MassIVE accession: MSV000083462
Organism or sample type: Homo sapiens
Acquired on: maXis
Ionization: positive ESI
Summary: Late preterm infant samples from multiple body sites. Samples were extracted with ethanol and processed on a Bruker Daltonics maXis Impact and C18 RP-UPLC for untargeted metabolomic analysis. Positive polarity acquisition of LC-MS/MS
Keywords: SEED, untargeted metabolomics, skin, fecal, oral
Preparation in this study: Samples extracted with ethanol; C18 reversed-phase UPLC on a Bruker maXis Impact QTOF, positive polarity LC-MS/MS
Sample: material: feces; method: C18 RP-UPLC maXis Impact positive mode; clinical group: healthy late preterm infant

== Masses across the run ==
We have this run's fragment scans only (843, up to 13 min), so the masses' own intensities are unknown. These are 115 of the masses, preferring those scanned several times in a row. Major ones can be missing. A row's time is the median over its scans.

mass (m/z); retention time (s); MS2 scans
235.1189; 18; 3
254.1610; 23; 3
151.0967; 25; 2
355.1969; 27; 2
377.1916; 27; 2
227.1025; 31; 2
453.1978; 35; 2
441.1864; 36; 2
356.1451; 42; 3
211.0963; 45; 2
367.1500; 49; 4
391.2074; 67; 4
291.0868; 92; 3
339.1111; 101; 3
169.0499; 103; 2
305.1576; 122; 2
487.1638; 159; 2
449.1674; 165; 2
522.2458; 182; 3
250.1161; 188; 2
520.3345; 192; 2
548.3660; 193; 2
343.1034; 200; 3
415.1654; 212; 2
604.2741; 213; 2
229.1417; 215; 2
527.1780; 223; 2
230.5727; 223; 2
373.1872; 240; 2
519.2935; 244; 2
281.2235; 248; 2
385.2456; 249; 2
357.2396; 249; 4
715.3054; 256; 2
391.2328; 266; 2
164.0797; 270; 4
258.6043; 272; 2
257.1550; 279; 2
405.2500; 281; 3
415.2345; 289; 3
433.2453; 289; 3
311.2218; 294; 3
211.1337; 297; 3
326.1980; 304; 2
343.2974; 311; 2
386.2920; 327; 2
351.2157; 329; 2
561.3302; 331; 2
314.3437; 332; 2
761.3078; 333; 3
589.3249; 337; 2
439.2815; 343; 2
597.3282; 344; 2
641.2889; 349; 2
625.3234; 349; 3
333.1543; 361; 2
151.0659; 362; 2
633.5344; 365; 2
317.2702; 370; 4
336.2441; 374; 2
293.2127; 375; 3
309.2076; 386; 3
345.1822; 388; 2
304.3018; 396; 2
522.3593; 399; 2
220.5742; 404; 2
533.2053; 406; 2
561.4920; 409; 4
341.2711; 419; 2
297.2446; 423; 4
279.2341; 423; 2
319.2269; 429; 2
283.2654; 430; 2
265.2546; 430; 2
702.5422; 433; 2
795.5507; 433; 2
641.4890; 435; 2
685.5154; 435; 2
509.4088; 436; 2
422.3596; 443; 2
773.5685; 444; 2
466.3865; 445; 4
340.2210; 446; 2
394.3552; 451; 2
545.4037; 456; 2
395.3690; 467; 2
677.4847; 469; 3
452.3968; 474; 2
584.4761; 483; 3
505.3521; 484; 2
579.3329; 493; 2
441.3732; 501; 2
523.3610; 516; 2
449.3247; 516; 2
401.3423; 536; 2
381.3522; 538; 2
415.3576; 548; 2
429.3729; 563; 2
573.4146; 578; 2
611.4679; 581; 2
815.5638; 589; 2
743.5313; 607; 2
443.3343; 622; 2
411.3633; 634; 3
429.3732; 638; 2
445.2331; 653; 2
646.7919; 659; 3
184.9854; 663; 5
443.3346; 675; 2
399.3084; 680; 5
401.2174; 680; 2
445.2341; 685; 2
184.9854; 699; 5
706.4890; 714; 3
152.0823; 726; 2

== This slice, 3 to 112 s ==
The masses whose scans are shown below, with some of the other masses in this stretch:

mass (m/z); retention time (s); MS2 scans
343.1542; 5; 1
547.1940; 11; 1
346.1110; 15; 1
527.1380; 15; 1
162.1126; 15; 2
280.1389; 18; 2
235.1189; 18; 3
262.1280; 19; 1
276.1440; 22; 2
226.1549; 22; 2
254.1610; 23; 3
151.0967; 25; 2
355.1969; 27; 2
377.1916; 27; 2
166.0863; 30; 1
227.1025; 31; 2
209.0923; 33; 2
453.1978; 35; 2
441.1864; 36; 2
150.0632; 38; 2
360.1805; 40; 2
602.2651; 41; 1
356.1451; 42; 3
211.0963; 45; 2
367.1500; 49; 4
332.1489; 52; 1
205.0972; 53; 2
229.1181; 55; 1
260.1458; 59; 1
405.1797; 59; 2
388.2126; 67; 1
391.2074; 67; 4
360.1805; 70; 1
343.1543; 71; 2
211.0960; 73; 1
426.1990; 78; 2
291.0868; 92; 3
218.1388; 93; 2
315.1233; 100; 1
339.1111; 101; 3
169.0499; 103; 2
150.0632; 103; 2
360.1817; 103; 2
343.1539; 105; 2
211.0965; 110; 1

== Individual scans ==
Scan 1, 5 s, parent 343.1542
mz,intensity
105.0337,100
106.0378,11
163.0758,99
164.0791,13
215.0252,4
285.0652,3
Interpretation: Tentatively Di(propylene glycol) dibenzoate, CC(COCC(C)OC(=O)c1ccccc1)OC(=O)c1ccccc1 (C20H22O5, [M+H]+). (p = 0.61). Likely class: Benzene and substituted derivatives.
Peaks: 105.0337 C7H5O+ | 163.0758 C10H11O2+
Ranked candidates for C20H22O5 [M+H]+: 61% Di(propylene glycol) dibenzoate, CC(COCC(C)OC(=O)c1ccccc1)OC(=O)c1ccccc1 | 11% 2-(2-benzoyloxypropoxy)propyl benzoate, CC(COC(=O)c1ccccc1)OCC(C)OC(=O)c1ccccc1 | 10% 3-(3-benzoyloxypropoxy)propyl benzoate, O=C(OCCCOCCCOC(=O)c1ccccc1)c1ccccc1 | 9% 2-(1-benzoyloxypropan-2-yloxy)propyl benzoate, CC(COC(=O)c1ccccc1)OC(C)COC(=O)c1ccccc1 | 9% none of these

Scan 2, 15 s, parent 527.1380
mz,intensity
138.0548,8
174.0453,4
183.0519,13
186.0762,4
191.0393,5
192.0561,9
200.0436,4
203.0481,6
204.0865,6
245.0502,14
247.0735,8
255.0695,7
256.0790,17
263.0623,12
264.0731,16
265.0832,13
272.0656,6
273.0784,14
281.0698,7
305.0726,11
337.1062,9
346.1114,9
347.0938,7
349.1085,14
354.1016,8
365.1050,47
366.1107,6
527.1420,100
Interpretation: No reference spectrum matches. Candidate ion formulas, none certain: C18H27N2O16+ 0.12.

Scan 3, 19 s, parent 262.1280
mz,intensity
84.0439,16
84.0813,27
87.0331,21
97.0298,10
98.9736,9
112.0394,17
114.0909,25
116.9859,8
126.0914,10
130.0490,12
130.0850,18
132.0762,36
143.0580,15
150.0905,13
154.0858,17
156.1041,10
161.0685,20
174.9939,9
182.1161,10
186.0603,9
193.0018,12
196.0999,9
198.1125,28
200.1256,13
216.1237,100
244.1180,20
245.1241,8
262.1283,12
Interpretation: Composition C11H20NO6+; not identified further. (p = 0.99). Likely class: Carboxylic acids and derivatives.
Peaks: 84.0439 C4H6NO+ | 84.0813 C5H10N+ | 97.0298 C5H5O2+ | 112.0394 C5H6NO2+ | 114.0909 C6H12NO+ | 126.0914 C7H12NO+ | 130.0490 C5H8NO3+ | 130.0850 C6H12NO2+ | 150.0905 C9H12NO+ | 154.0858 C8H12NO2+ | 156.1041 C8H14NO2+ | 198.1125 C10H16NO3+ | 216.1237 C10H18NO4+ | 244.1180 C11H18NO5+ | 262.1283 C11H20NO6+ precursor
Ranked candidates for C11H21NO7 [M+H-H2O]+: 14% CC(C)C(NCC(=O)C(O)C(O)C(O)CO)C(=O)O | 8% N-(1-deoxy-fructopyranos-1-yl)-valine betaine, CC(C)C(NCC1(O)OCC(O)C(O)C1O)C(=O)O | 7% N-(1-Deoxy-1-fructosyl)valine, CC(C)C(NCC1(O)OC(CO)C(O)C1O)C(=O)O | 71% none of these

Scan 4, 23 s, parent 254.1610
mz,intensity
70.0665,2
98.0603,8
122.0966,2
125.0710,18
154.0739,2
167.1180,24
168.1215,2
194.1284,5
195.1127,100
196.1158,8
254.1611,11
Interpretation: [M+H]+ of C11H19N5O2; a weak lead is Verpacamide A, NC(N)=NCCCC1NC(=O)C2CCCN2C1=O or something close to it. (p = 0.59). Likely class: Carboxylic acids and derivatives.
Peaks: 98.0603 C5H8NO+ | 125.0710 C6H9N2O+ | 167.1180 C9H15N2O+ | 194.1284 C10H16N3O+ | 195.1127 C10H15N2O2+ | 254.1611 C11H20N5O2+ precursor

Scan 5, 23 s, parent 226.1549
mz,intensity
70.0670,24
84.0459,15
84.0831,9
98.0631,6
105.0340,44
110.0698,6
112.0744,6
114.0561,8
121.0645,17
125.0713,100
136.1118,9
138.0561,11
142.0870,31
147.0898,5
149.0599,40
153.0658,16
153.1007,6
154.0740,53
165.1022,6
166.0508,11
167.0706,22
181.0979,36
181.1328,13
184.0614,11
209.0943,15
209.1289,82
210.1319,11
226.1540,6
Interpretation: Composition C11H20N3O2+; not identified further. A better scan would help confirm this. (p = 0.97).
Peaks: 70.0670 C4H8N+ | 84.0459 C4H6NO+ | 105.0340 C7H5O+ | 112.0744 C6H10NO+ | 114.0561 C5H8NO2+ | 121.0645 C8H9O+ | 125.0713 C6H9N2O+ | 136.1118 C9H14N+ | 138.0561 C7H8NO2+ | 142.0870 C7H12NO2+ | 153.0658 C7H9N2O2+ | 165.1022 C9H13N2O+ | 181.0979 C9H13N2O2+ | 181.1328 C10H17N2O+ | 209.1289 C11H17N2O2+ | 226.1540 C11H20N3O2+ precursor

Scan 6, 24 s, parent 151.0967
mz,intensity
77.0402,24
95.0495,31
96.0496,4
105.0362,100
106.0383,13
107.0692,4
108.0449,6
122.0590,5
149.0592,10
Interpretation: Composition C6H15O4+; not identified further. Some main peaks are unassigned, so the spectrum may be mixed.

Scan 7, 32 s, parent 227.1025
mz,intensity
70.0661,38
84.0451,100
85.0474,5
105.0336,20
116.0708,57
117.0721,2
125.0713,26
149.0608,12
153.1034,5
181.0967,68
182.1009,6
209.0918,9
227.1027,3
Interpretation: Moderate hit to PyroGlu-Pro, O=C1CCC(C(=O)N2CCCC2C(=O)O)N1; C10H14N2O4 as [M+H]+. The formula is firmer than the structure. Belongs to Organic acids and derivatives / Carboxylic acids and derivatives.
Peaks: 70.0661 C4H8N+ | 84.0451 C4H6NO+ | 116.0708 C5H10NO2+ | 125.0713 C6H9N2O+ | 153.1034 C8H13N2O+ | 181.0967 C9H13N2O2+ | 209.0918 C10H13N2O3+ | 227.1027 C10H15N2O4+ precursor

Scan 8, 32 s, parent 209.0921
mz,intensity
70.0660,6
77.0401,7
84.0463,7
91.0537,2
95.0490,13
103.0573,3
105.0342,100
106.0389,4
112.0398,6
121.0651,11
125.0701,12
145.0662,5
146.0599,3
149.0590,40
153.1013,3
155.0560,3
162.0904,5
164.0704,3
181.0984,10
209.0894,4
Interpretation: Appears at about the same time as scan 7, and together they fit one molecule, C10H14N2O4, as [M+H]+ there and [M+H-H2O]+ here. So this ion is probably C10H13N2O3+.
Peaks: 70.0660 C4H8N+ | 77.0401 C6H5+ | 84.0463 C4H6NO+ | 95.0490 C6H7O+ | 105.0342 C7H5O+ | 112.0398 C5H6NO2+ | 121.0651 C8H9O+ | 125.0701 C6H9N2O+ | 149.0590 C9H9O2+ | 181.0984 C9H13N2O2+
Ranked candidates for C10H12N2O3 [M+H]+: 12% CN(CCOC(=O)c1ccccc1)N=O (in silico) | 88% none of these

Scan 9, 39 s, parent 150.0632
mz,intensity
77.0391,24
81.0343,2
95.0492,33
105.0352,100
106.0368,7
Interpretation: Composition C9H9O2+; not identified further. What was isolated is the M+1 isotope of that ion. (p = 0.97)

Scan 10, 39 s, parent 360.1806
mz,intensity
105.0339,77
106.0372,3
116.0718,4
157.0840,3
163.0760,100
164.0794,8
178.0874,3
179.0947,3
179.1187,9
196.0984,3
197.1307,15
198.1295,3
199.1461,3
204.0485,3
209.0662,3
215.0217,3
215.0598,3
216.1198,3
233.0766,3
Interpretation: Tentatively Di(propylene glycol) dibenzoate, CC(COCC(C)OC(=O)c1ccccc1)OC(=O)c1ccccc1 (C20H22O5, [M+NH4]+). (p = 0.61). Likely class: Benzene and substituted derivatives.
Peaks: 105.0339 C7H5O+ | 163.0760 C10H11O2+
Ranked candidates for C20H22O5 [M+NH4]+: 61% Di(propylene glycol) dibenzoate, CC(COCC(C)OC(=O)c1ccccc1)OC(=O)c1ccccc1 | 14% 2-(2-benzoyloxypropoxy)propyl benzoate, CC(COC(=O)c1ccccc1)OCC(C)OC(=O)c1ccccc1 | 6% 2-(1-benzoyloxypropan-2-yloxy)propyl benzoate, CC(COC(=O)c1ccccc1)OC(C)COC(=O)c1ccccc1 | 4% 3-(3-benzoyloxypropoxy)propyl benzoate, O=C(OCCCOCCCOC(=O)c1ccccc1)c1ccccc1 | 15% none of these

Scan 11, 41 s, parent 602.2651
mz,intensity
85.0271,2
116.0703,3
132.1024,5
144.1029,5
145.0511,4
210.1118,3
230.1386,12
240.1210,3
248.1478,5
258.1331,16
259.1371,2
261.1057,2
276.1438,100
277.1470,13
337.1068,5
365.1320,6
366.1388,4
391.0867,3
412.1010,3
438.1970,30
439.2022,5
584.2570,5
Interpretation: Likely formula C24H43NO16 ([M+H]+, ion C24H44NO16+). (p = 0.97).
Peaks: 132.1024 C6H14NO2+ | 144.1029 C7H14NO2+ | 230.1386 C11H20NO4+ | 248.1478 C11H22NO5+ | 258.1331 C12H20NO5+ | 276.1438 C12H22NO6+ | 365.1320 C11H25O13+ | 438.1970 C18H32NO11+ | 584.2570 C24H42NO15+

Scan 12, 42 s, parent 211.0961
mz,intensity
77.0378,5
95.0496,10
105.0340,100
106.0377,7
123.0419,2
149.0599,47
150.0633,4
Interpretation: Likely 2-(2-Hydroxyethoxy)ethyl benzoate, O=C(OCCOCCO)c1ccccc1 (C11H14O4, [M+H]+). (p = 0.75). Likely class: Benzene and substituted derivatives.
Peaks: 77.0378 C6H5+ phenyl | 95.0496 C6H7O+ | 105.0340 C7H5O+ benzoyl | 149.0599 C9H9O2+ (piece *CCOC(=O)c1ccccc1)
Ranked candidates for C11H14O4 [M+H]+: 75% 2-(2-Hydroxyethoxy)ethyl benzoate, O=C(OCCOCCO)c1ccccc1 | 25% none of these

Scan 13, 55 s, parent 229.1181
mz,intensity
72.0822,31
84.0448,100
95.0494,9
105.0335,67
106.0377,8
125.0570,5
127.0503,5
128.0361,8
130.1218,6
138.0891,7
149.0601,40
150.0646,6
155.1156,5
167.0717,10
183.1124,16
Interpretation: Likely formula C10H16N2O4 ([M+H]+, ion C10H17N2O4+). (p = 0.83). Likely class: Carboxylic acids and derivatives.
Peaks: 72.0822 C4H10N+ | 84.0448 C4H6NO+ | 95.0494 C6H7O+ | 105.0335 C7H5O+ | 125.0570 C2H9N2O4+ | 127.0503 C5H7N2O2+ | 128.0361 C5H6NO3+ | 130.1218 C7H16NO+ | 149.0601 C9H9O2+ | 167.0717 C9H11O3+ | 183.1124 C9H15N2O2+
Ranked candidates: 8% Pyroglutamylvaline, CC(C)C(NC(=O)C1CCC(=O)N1)C(=O)O as [M+H]+ | 5% H-glu-val-oh, CC(C)C(NC(=O)C(N)CCC(=O)O)C(=O)O as [M+H-H2O]+ | 87% none of these

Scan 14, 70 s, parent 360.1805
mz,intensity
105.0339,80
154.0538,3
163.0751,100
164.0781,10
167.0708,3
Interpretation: Tentatively Di(propylene glycol) dibenzoate, CC(COCC(C)OC(=O)c1ccccc1)OC(=O)c1ccccc1 (C20H22O5, [M+NH4]+). (p = 0.63). Likely class: Benzene and substituted derivatives.
Peaks: 105.0339 C7H5O+ | 163.0751 C10H11O2+
Ranked candidates for C20H22O5 [M+NH4]+: 63% Di(propylene glycol) dibenzoate, CC(COCC(C)OC(=O)c1ccccc1)OC(=O)c1ccccc1 | 14% 2-(2-benzoyloxypropoxy)propyl benzoate, CC(COC(=O)c1ccccc1)OCC(C)OC(=O)c1ccccc1 | 6% 2-(1-benzoyloxypropan-2-yloxy)propyl benzoate, CC(COC(=O)c1ccccc1)OC(C)COC(=O)c1ccccc1 | 4% 3-(3-benzoyloxypropoxy)propyl benzoate, O=C(OCCCOCCCOC(=O)c1ccccc1)c1ccccc1 | 13% none of these

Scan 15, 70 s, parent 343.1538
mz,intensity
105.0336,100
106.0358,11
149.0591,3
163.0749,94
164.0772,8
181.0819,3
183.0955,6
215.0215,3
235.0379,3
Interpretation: Tentatively Di(propylene glycol) dibenzoate, CC(COCC(C)OC(=O)c1ccccc1)OC(=O)c1ccccc1 (C20H22O5, [M+H]+). (p = 0.60). Likely class: Benzene and substituted derivatives.
Peaks: 105.0336 C7H5O+ | 163.0749 C10H11O2+
Ranked candidates for C20H22O5 [M+H]+: 60% Di(propylene glycol) dibenzoate, CC(COCC(C)OC(=O)c1ccccc1)OC(=O)c1ccccc1 | 11% 2-(2-benzoyloxypropoxy)propyl benzoate, CC(COC(=O)c1ccccc1)OCC(C)OC(=O)c1ccccc1 | 10% 3-(3-benzoyloxypropoxy)propyl benzoate, O=C(OCCCOCCCOC(=O)c1ccccc1)c1ccccc1 | 9% 2-(1-benzoyloxypropan-2-yloxy)propyl benzoate, CC(COC(=O)c1ccccc1)OC(C)COC(=O)c1ccccc1 | 10% none of these

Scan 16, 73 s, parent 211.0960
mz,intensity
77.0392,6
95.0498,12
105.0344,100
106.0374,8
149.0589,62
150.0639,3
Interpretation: Likely 2-(2-Hydroxyethoxy)ethyl benzoate, O=C(OCCOCCO)c1ccccc1 (C11H14O4, [M+H]+). (p = 0.75). Likely class: Benzene and substituted derivatives.
Peaks: 77.0392 C6H5+ phenyl | 95.0498 C6H7O+ | 105.0344 C7H5O+ benzoyl | 149.0589 C9H9O2+ (piece *CCOC(=O)c1ccccc1)
Ranked candidates for C11H14O4 [M+H]+: 75% 2-(2-Hydroxyethoxy)ethyl benzoate, O=C(OCCOCCO)c1ccccc1 | 25% none of these

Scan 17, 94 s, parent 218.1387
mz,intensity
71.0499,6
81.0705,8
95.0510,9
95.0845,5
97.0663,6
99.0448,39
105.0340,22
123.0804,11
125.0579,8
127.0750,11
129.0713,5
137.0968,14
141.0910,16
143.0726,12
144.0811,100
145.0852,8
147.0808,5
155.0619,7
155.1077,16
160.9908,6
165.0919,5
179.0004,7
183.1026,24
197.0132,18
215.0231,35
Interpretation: Composition C10H20NO4+; not identified further.

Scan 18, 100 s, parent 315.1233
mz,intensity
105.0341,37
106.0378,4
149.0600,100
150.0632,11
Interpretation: Tentatively Diethylene glycol dibenzoate, O=C(OCCOCCOC(=O)c1ccccc1)c1ccccc1 (C18H18O5, [M+H]+). (p = 0.56).
Peaks: 105.0341 C7H5O+ | 149.0600 C9H9O2+
Ranked candidates for C18H18O5 [M+H]+: 56% Diethylene glycol dibenzoate, O=C(OCCOCCOC(=O)c1ccccc1)c1ccccc1 | 44% none of these

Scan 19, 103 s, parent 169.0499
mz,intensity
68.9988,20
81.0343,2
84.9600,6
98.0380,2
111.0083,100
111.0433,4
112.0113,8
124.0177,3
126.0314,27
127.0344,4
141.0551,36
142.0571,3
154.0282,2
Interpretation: Tentatively 2,6-Dimethoxyquinone, COC1=CC(=O)C=C(OC)C1=O (C8H8O4, [M+H]+). (p = 0.60). Likely class: Organooxygen compounds.
Peaks: 68.9988 C3HO2+ | 111.0083 C5H3O3+ | 111.0433 C6H7O2+ | 141.0551 C7H9O3+
Ranked candidates for C8H8O4 [M+H]+: 60% 2,6-Dimethoxyquinone, COC1=CC(=O)C=C(OC)C1=O | 14% 2,5-Dimethoxy-1,4-benzoquinone, COC1=CC(=O)C(OC)=CC1=O | 5% 4,5-dimethoxycyclohexa-3,5-diene-1,2-dione, COC1=CC(=O)C(=O)C=C1OC | 4% 3,5-dimethoxycyclohexa-3,5-diene-1,2-dione, COC1=CC(=O)C(=O)C(OC)=C1 | 17% none of these

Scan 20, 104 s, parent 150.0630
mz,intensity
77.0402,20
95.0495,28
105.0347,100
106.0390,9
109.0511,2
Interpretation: Composition C9H9O2+; not identified further. What was isolated is the M+1 isotope of that ion. (p = 0.97)

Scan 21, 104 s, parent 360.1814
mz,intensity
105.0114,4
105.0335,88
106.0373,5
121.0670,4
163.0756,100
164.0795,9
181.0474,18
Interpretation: Tentatively Di(propylene glycol) dibenzoate, CC(COCC(C)OC(=O)c1ccccc1)OC(=O)c1ccccc1 (C20H22O5, [M+NH4]+). (p = 0.62). Likely class: Benzene and substituted derivatives.
Peaks: 105.0335 C7H5O+ | 163.0756 C10H11O2+
Ranked candidates for C20H22O5 [M+NH4]+: 62% Di(propylene glycol) dibenzoate, CC(COCC(C)OC(=O)c1ccccc1)OC(=O)c1ccccc1 | 14% 2-(2-benzoyloxypropoxy)propyl benzoate, CC(COC(=O)c1ccccc1)OCC(C)OC(=O)c1ccccc1 | 6% 2-(1-benzoyloxypropan-2-yloxy)propyl benzoate, CC(COC(=O)c1ccccc1)OC(C)COC(=O)c1ccccc1 | 4% 3-(3-benzoyloxypropoxy)propyl benzoate, O=C(OCCCOCCCOC(=O)c1ccccc1)c1ccccc1 | 14% none of these

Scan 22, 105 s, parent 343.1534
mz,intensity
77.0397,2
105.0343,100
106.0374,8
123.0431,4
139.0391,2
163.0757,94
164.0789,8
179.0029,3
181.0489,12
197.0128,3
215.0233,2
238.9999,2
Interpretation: Tentatively Di(propylene glycol) dibenzoate, CC(COCC(C)OC(=O)c1ccccc1)OC(=O)c1ccccc1 (C20H22O5, [M+H]+). (p = 0.60). Likely class: Benzene and substituted derivatives.
Peaks: 105.0343 C7H5O+ | 163.0757 C10H11O2+ | 181.0489 C9H9O4+
Ranked candidates for C20H22O5 [M+H]+: 60% Di(propylene glycol) dibenzoate, CC(COCC(C)OC(=O)c1ccccc1)OC(=O)c1ccccc1 | 11% 2-(2-benzoyloxypropoxy)propyl benzoate, CC(COC(=O)c1ccccc1)OCC(C)OC(=O)c1ccccc1 | 10% 3-(3-benzoyloxypropoxy)propyl benzoate, O=C(OCCCOCCCOC(=O)c1ccccc1)c1ccccc1 | 9% 2-(1-benzoyloxypropan-2-yloxy)propyl benzoate, CC(COC(=O)c1ccccc1)OC(C)COC(=O)c1ccccc1 | 10% none of these

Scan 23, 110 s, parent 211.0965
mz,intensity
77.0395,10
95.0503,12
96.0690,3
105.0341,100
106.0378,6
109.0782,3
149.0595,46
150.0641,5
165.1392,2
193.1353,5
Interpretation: Likely 2-(2-Hydroxyethoxy)ethyl benzoate, O=C(OCCOCCO)c1ccccc1 (C11H14O4, [M+H]+). (p = 0.74). Likely class: Benzene and substituted derivatives.
Peaks: 77.0395 C6H5+ phenyl | 95.0503 C6H7O+ | 105.0341 C7H5O+ benzoyl | 149.0595 C9H9O2+ (piece *CCOC(=O)c1ccccc1)
Ranked candidates for C11H14O4 [M+H]+: 74% 2-(2-Hydroxyethoxy)ethyl benzoate, O=C(OCCOCCO)c1ccccc1 | 26% none of these

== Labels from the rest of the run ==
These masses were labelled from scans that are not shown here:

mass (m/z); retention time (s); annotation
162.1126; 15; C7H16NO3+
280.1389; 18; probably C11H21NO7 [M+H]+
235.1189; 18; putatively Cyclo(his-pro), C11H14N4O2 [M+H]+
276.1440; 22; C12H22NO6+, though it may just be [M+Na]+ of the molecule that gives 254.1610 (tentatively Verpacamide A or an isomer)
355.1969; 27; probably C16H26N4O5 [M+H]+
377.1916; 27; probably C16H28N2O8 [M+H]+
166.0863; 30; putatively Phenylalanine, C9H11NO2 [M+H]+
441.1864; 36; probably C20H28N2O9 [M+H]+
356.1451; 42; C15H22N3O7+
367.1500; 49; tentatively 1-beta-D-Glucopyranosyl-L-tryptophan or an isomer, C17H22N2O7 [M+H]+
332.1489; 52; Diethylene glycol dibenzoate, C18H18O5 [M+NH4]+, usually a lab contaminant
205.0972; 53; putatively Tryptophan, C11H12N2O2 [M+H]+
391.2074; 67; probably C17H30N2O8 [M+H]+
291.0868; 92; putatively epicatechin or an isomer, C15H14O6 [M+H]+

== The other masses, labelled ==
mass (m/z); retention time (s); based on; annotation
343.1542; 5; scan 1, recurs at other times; tentatively Di(propylene glycol) dibenzoate, C20H22O5 [M+H]+, usually a lab contaminant (perhaps background, or a peak's tail)
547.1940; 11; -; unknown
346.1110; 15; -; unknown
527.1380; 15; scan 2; unknown
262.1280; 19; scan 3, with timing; probably [M+H-H2O]+ of the molecule that gives 280.1389 (C11H21NO7)
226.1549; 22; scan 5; probably C11H20N3O2+
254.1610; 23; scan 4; tentatively Verpacamide A or an isomer, C11H19N5O2 [M+H]+
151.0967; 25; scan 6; probably C6H15O4+ (the spectrum may be mixed)
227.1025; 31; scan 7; tentatively PyroGlu-Pro or an isomer, C10H14N2O4 [M+H]+
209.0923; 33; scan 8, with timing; probably [M+H-H2O]+ of the molecule that gives 227.1025 (tentatively PyroGlu-Pro or an isomer)
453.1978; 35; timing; probably [2M+H]+ of the molecule that gives 227.1025 (tentatively PyroGlu-Pro or an isomer)
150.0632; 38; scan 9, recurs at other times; perhaps an isotope peak of C9H9O2+ (perhaps background, or a peak's tail)
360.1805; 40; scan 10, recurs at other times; tentatively Di(propylene glycol) dibenzoate, C20H22O5 [M+NH4]+, usually a lab contaminant (perhaps background, or a peak's tail)
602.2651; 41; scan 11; probably C24H43NO16 [M+H]+
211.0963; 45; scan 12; likely 2-(2-Hydroxyethoxy)ethyl benzoate, C11H14O4 [M+H]+, usually a lab contaminant
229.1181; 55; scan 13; probably C10H16N2O4 [M+H]+
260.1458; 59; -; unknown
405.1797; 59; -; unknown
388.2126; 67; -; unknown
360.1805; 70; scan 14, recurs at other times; tentatively Di(propylene glycol) dibenzoate, C20H22O5 [M+NH4]+, usually a lab contaminant (perhaps background, or a peak's tail)
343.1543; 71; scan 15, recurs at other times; tentatively Di(propylene glycol) dibenzoate, C20H22O5 [M+H]+, usually a lab contaminant (perhaps background, or a peak's tail)
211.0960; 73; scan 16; likely 2-(2-Hydroxyethoxy)ethyl benzoate, C11H14O4 [M+H]+, usually a lab contaminant
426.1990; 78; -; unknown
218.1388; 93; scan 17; probably C10H20NO4+
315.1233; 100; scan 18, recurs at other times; tentatively Diethylene glycol dibenzoate, C18H18O5 [M+H]+, usually a lab contaminant (perhaps background, or a peak's tail)
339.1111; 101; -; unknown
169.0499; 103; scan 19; tentatively 2,6-Dimethoxyquinone, C8H8O4 [M+H]+
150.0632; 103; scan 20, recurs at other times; perhaps an isotope peak of C9H9O2+ (perhaps background, or a peak's tail)
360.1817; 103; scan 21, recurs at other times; tentatively Di(propylene glycol) dibenzoate, C20H22O5 [M+NH4]+, usually a lab contaminant (perhaps background, or a peak's tail)
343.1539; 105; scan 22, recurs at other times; tentatively Di(propylene glycol) dibenzoate, C20H22O5 [M+H]+, usually a lab contaminant (perhaps background, or a peak's tail)
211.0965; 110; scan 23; likely 2-(2-Hydroxyethoxy)ethyl benzoate, C11H14O4 [M+H]+, usually a lab contaminant

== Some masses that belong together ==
- At 18 s, 2 masses probably come from one molecule, C11H21NO7: 280.1389 [M+H]+ and 262.1280 [M+H-H2O]+.
- At 31 s, 3 masses probably come from one molecule, tentatively PyroGlu-Pro or an isomer (C10H14N2O4): 227.1025 [M+H]+, 209.0923 [M+H-H2O]+ and 453.1978 [2M+H]+.